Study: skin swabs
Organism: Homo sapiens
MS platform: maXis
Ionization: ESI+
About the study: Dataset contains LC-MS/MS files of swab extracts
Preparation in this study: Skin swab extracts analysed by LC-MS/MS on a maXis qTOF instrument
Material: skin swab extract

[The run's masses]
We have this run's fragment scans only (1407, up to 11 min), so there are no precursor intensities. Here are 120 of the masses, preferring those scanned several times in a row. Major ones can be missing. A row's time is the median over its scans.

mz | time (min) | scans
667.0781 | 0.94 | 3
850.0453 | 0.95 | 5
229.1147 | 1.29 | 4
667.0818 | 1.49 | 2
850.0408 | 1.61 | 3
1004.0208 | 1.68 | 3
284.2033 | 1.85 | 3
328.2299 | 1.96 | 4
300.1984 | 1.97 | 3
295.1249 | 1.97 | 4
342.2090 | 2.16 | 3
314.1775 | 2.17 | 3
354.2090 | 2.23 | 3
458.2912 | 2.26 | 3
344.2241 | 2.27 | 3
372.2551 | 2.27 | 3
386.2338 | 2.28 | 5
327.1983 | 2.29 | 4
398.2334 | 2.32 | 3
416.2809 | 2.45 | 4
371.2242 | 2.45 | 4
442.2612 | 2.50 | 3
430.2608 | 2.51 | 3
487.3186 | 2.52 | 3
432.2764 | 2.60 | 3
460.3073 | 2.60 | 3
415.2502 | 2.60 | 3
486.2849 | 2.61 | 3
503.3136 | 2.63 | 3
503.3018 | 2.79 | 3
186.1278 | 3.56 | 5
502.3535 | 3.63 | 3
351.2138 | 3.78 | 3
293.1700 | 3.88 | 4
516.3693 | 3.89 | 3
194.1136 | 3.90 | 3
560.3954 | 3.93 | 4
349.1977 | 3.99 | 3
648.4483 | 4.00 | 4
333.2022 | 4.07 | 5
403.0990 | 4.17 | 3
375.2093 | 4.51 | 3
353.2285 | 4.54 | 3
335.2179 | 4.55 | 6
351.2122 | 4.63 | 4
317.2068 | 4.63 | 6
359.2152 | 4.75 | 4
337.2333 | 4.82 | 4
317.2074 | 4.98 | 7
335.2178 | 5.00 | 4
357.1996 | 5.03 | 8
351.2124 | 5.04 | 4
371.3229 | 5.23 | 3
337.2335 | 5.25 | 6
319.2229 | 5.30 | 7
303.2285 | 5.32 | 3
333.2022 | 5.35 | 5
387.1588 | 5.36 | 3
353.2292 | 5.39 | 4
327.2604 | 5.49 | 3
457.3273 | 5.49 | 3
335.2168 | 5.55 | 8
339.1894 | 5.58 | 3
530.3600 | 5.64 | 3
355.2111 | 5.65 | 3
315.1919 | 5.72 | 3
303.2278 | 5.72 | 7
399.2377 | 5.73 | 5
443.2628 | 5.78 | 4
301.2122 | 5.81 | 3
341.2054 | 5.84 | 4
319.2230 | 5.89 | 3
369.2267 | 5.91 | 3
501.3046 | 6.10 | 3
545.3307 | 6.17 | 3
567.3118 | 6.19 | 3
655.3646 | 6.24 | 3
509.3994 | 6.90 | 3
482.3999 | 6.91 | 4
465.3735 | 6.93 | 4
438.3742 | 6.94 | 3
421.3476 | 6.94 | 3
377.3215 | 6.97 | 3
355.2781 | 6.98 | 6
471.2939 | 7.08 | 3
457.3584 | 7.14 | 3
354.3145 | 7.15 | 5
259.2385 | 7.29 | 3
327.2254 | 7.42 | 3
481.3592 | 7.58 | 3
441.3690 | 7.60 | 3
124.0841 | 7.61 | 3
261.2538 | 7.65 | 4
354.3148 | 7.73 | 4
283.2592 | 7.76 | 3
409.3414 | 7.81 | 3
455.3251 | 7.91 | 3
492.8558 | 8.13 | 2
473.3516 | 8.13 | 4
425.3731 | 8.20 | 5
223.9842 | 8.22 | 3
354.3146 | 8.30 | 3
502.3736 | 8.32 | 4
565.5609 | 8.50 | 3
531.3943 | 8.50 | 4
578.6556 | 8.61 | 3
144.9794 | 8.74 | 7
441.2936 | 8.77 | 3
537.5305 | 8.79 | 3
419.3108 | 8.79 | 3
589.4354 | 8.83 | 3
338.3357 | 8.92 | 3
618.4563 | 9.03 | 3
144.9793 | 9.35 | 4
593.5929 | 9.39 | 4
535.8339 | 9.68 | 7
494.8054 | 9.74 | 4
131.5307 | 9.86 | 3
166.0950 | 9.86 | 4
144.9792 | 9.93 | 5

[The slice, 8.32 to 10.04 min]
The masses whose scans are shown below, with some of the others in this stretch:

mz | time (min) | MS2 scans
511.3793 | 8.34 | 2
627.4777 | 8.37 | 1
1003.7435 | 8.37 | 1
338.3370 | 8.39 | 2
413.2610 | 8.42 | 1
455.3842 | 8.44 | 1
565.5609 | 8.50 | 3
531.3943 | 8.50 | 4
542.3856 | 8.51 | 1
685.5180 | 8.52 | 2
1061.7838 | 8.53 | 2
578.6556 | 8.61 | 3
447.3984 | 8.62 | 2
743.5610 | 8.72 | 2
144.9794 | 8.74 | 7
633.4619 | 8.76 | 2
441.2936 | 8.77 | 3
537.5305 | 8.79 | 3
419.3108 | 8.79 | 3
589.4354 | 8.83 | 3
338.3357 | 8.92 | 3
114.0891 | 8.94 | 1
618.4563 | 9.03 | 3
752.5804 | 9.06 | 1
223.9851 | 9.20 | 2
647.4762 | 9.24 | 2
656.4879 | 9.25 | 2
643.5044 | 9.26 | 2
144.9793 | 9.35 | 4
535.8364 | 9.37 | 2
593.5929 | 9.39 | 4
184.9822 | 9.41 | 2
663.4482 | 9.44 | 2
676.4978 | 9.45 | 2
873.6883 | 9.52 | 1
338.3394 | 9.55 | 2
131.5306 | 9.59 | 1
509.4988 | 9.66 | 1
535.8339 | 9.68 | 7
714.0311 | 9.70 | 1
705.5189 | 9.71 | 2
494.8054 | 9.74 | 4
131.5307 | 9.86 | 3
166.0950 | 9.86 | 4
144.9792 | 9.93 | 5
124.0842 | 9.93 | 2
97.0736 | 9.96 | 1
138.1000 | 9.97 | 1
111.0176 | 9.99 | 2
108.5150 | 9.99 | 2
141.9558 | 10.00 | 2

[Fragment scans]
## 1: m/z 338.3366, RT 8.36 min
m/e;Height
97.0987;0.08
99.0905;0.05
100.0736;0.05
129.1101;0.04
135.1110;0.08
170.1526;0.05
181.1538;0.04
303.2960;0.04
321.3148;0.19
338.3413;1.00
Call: Fragments with one fitting formula: 135.1110 C5H15N2O2+, 99.0905 C5H11N2+. No confident formula. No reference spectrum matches.

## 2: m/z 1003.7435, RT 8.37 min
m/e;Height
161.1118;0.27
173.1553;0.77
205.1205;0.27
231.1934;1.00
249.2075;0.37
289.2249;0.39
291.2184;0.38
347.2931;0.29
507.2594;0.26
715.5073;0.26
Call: Fragments with one fitting formula: 173.1553 C10H21O2+. No confident formula. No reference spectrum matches.

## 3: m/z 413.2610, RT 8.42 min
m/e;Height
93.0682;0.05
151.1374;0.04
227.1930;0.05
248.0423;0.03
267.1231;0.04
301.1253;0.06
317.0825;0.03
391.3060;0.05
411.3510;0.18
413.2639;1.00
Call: Tentative composition C24H38NaO4+. A better scan would help confirm this.

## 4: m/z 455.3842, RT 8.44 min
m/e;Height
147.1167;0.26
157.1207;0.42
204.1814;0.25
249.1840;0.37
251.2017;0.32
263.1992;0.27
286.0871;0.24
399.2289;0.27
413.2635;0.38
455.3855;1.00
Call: No confident formula. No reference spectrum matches.

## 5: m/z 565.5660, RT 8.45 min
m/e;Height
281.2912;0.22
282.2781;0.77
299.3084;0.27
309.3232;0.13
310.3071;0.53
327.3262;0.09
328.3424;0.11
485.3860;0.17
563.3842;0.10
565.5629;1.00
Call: Tentative composition C36H73N2O2+. Estimated probability 0.53.
Candidates for C36H72N2O2 [M+H]+, with the chance of each:
  0.15 N-[2-(hexadecanoylamino)ethyl]octadecanamide, CCCCCCCCCCCCCCCCCC(=O)NCCNC(=O)CCCCCCCCCCCCCCC
  0.85 other
Fragment ions:
  565.5629 precursor
  327.3262 C21H43O2+
  310.3071 C20H40NO+
  309.3232 C20H41N2+
  299.3084 C18H39N2O+
  282.2781 C18H36NO+

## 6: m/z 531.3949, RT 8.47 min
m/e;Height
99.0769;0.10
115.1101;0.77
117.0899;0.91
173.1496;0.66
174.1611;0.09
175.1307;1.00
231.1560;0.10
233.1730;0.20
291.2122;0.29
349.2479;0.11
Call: Fragments with one fitting formula: 174.1611 C8H20N3O+. No confident formula. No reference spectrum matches.

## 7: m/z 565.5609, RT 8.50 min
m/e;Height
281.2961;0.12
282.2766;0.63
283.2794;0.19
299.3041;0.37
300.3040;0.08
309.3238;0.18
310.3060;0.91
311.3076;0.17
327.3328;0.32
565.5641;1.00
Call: Ion formula C36H73N2O2+; adduct and structure open. Estimated probability 1.00.
Fragment ions:
  565.5641 precursor
  327.3328 C20H43N2O+
  309.3238 C20H41N2+
  299.3041 C18H39N2O+
  282.2766 C18H36NO+
  281.2961 C18H37N2+

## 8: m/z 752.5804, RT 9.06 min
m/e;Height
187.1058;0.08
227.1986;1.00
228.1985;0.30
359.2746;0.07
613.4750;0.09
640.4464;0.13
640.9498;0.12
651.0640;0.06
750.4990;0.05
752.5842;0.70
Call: [M+NH4]+ of C40H78O11; a weak lead is CCCCCCCCCCCC(=O)OCCOCCOCCOCCOCCOCCOCCOCCOC(=O)CCCCCCCCCCC or something close to it. A better scan would help confirm this. Estimated probability 0.66.
Fragment ions:
  752.5842 precursor
  227.1986 C14H27O2+

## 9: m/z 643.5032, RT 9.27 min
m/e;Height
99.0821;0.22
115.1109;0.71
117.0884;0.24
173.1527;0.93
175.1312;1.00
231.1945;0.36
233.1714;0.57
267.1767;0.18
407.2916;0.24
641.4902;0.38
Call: Fragments with one fitting formula: 99.0821 C6H11O+. No confident formula. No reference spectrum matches.

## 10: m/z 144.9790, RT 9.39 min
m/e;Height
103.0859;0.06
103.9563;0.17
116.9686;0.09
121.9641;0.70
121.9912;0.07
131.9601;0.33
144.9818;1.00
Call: Reads as inorganic or metal-containing ion. Estimated probability 0.80.

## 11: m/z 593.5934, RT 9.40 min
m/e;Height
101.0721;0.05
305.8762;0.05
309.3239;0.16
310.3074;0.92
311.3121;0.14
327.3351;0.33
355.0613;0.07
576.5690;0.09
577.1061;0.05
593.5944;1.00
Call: [M+H]+ of C38H76N2O2; a weak lead is CCCCCCCCCCCCCCCCCC(=O)NCCNC(=O)CCCCCCCCCCCCCCCCC or something close to it. A better scan would help confirm this. Estimated probability 0.54.
Fragment ions:
  593.5944 precursor
  576.5690 C38H74NO2+ loss of NH3
  327.3351 C20H43N2O+
  310.3074 C20H40NO+
  309.3239 C20H41N2+
  101.0721 C4H9N2O+

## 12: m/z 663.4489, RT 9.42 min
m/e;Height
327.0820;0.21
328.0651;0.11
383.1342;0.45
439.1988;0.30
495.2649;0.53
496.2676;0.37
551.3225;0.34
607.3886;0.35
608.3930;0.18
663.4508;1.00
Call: Ion C42H64O4P+, likely [M+H]+ of C42H63O4P; structure open. Estimated probability 0.77.
Candidates for C42H63O4P [M+H]+, with the chance of each:
  0.38 Tris(2,4-di-tert-butylphenyl)phosphate, CC(C)(C)c1ccc(OP(=O)(Oc2ccc(C(C)(C)C)cc2C(C)(C)C)Oc2ccc(C(C)(C)C)cc2C(C)(C)C)c(C(C)(C)C)c1
  0.04 tris(2,6-ditert-butylphenyl) phosphate, CC(C)(C)c1cccc(C(C)(C)C)c1OP(=O)(Oc1c(C(C)(C)C)cccc1C(C)(C)C)Oc1c(C(C)(C)C)cccc1C(C)(C)C
  0.58 other
Fragment ions:
  663.4508 precursor
  607.3886 C38H56O4P+ loss of C4H8
  551.3225 C34H48O4P+
  495.2649 C30H40O4P+
  439.1988 C26H32O4P+

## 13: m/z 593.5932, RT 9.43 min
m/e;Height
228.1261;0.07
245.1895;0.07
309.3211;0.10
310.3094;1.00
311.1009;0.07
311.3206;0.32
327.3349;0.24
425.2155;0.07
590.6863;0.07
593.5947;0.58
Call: Tentative composition C38H77N2O2+. Estimated probability 0.58.
Candidates for C38H76N2O2 [M+H]+, with the chance of each:
  0.39 CCCCCCCCCCCCCCCCCC(=O)NCCNC(=O)CCCCCCCCCCCCCCCCC
  0.08 CC(C)CCCCCCCCCCCCCCC(=O)NCCNC(=O)CCCCCCCCCCCCCCC(C)C
  0.53 other
Fragment ions:
  593.5947 precursor
  327.3349 C20H43N2O+
  310.3094 C20H40NO+
  245.1895 C17H25O+

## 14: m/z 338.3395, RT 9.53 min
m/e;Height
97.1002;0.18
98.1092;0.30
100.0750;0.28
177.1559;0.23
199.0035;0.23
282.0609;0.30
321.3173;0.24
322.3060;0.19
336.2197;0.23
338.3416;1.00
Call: Tentative composition C22H44NO+. A better scan would help confirm this.

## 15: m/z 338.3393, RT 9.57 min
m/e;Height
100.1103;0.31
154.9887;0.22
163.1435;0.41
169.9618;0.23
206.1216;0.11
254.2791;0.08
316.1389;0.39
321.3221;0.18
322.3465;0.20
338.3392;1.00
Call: Tentative composition C22H44NO+. A better scan would help confirm this.

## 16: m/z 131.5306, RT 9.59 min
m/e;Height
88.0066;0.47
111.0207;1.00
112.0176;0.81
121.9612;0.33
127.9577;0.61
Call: Reads as inorganic or metal-containing ion. A better scan would help confirm this. Estimated probability 0.61.

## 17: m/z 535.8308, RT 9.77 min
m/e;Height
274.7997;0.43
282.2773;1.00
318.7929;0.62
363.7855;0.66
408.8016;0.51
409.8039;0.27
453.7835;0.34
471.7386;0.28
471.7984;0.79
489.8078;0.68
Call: No confident formula. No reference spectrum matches.

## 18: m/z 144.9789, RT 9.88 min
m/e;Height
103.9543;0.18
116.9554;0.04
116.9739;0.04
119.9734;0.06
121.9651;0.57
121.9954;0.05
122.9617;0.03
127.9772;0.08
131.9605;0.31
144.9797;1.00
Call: Reads as inorganic or metal-containing ion. Estimated probability 0.80.

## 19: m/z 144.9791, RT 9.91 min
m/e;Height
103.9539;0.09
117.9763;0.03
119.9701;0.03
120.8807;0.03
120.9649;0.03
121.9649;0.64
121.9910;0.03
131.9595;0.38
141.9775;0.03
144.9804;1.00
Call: Reads as inorganic or metal-containing ion. Estimated probability 0.80.

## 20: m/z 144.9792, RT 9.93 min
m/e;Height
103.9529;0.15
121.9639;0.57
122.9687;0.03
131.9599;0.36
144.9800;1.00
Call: Reads as inorganic or metal-containing ion. Estimated probability 0.80.

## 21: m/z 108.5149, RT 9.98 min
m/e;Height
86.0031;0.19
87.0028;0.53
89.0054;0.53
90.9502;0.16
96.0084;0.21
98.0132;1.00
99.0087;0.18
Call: No confident formula. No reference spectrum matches.

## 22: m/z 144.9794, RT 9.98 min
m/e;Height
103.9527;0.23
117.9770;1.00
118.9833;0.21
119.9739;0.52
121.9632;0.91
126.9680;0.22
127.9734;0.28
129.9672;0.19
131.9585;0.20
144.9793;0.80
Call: Reads as inorganic or metal-containing ion. Estimated probability 0.80.

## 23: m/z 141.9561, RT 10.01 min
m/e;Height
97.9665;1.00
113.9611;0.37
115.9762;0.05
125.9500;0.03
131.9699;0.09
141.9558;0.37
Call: Reads as inorganic or metal-containing ion. Estimated probability 0.80.

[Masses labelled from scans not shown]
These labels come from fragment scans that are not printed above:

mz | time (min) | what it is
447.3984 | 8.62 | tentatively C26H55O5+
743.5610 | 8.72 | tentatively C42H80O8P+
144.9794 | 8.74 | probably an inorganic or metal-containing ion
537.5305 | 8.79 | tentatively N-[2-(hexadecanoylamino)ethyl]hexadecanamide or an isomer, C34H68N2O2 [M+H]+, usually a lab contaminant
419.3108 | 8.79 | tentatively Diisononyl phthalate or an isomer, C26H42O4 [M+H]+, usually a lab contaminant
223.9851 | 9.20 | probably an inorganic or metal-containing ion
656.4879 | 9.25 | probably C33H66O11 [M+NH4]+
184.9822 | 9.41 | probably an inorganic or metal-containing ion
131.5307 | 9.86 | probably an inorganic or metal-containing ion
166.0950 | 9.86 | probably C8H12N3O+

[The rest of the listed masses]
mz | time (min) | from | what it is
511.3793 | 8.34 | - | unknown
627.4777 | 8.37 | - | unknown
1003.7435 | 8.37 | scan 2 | unknown
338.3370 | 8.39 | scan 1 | unknown
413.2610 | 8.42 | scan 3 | tentatively C24H38NaO4+
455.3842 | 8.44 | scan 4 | unknown
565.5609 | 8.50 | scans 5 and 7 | tentatively C36H73N2O2+
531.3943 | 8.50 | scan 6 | unknown
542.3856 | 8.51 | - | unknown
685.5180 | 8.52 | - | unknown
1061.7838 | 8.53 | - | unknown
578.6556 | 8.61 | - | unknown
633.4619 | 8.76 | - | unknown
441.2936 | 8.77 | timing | probably [M+Na]+ of the molecule that gives 419.3108 (tentatively Diisononyl phthalate or an isomer), usually a lab contaminant
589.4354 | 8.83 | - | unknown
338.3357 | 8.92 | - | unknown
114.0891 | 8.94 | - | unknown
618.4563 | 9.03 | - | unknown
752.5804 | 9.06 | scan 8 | tentatively CCCCCCCCCCCC(=O)OCCOCCOCCOCCOCCOCCOCCOCCOC(=O)CCCCCCCCCCC or an isomer, C40H78O11 [M+NH4]+, usually a lab contaminant
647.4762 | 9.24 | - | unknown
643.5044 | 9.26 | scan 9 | unknown
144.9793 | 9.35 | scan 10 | probably an inorganic or metal-containing ion
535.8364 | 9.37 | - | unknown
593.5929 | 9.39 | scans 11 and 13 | tentatively CCCCCCCCCCCCCCCCCC(=O)NCCNC(=O)CCCCCCCCCCCCCCCCC or an isomer, C38H76N2O2 [M+H]+, usually a lab contaminant
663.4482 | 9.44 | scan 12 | probably C42H63O4P [M+H]+
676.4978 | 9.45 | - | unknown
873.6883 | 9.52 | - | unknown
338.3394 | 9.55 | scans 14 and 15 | tentatively C22H44NO+
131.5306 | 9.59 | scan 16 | probably an inorganic or metal-containing ion
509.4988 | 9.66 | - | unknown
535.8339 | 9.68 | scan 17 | unknown
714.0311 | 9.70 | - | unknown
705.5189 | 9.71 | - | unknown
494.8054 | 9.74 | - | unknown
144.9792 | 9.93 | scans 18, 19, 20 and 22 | probably an inorganic or metal-containing ion
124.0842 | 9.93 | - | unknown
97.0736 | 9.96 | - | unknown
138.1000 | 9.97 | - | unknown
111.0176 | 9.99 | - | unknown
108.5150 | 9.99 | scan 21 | unknown
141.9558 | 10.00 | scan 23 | probably an inorganic or metal-containing ion

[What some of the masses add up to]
- At 8.79 min, 2 masses probably come from one molecule, tentatively Diisononyl phthalate or an isomer (C26H42O4), usually a lab contaminant: 419.3108 [M+H]+ and 441.2936 [M+Na]+.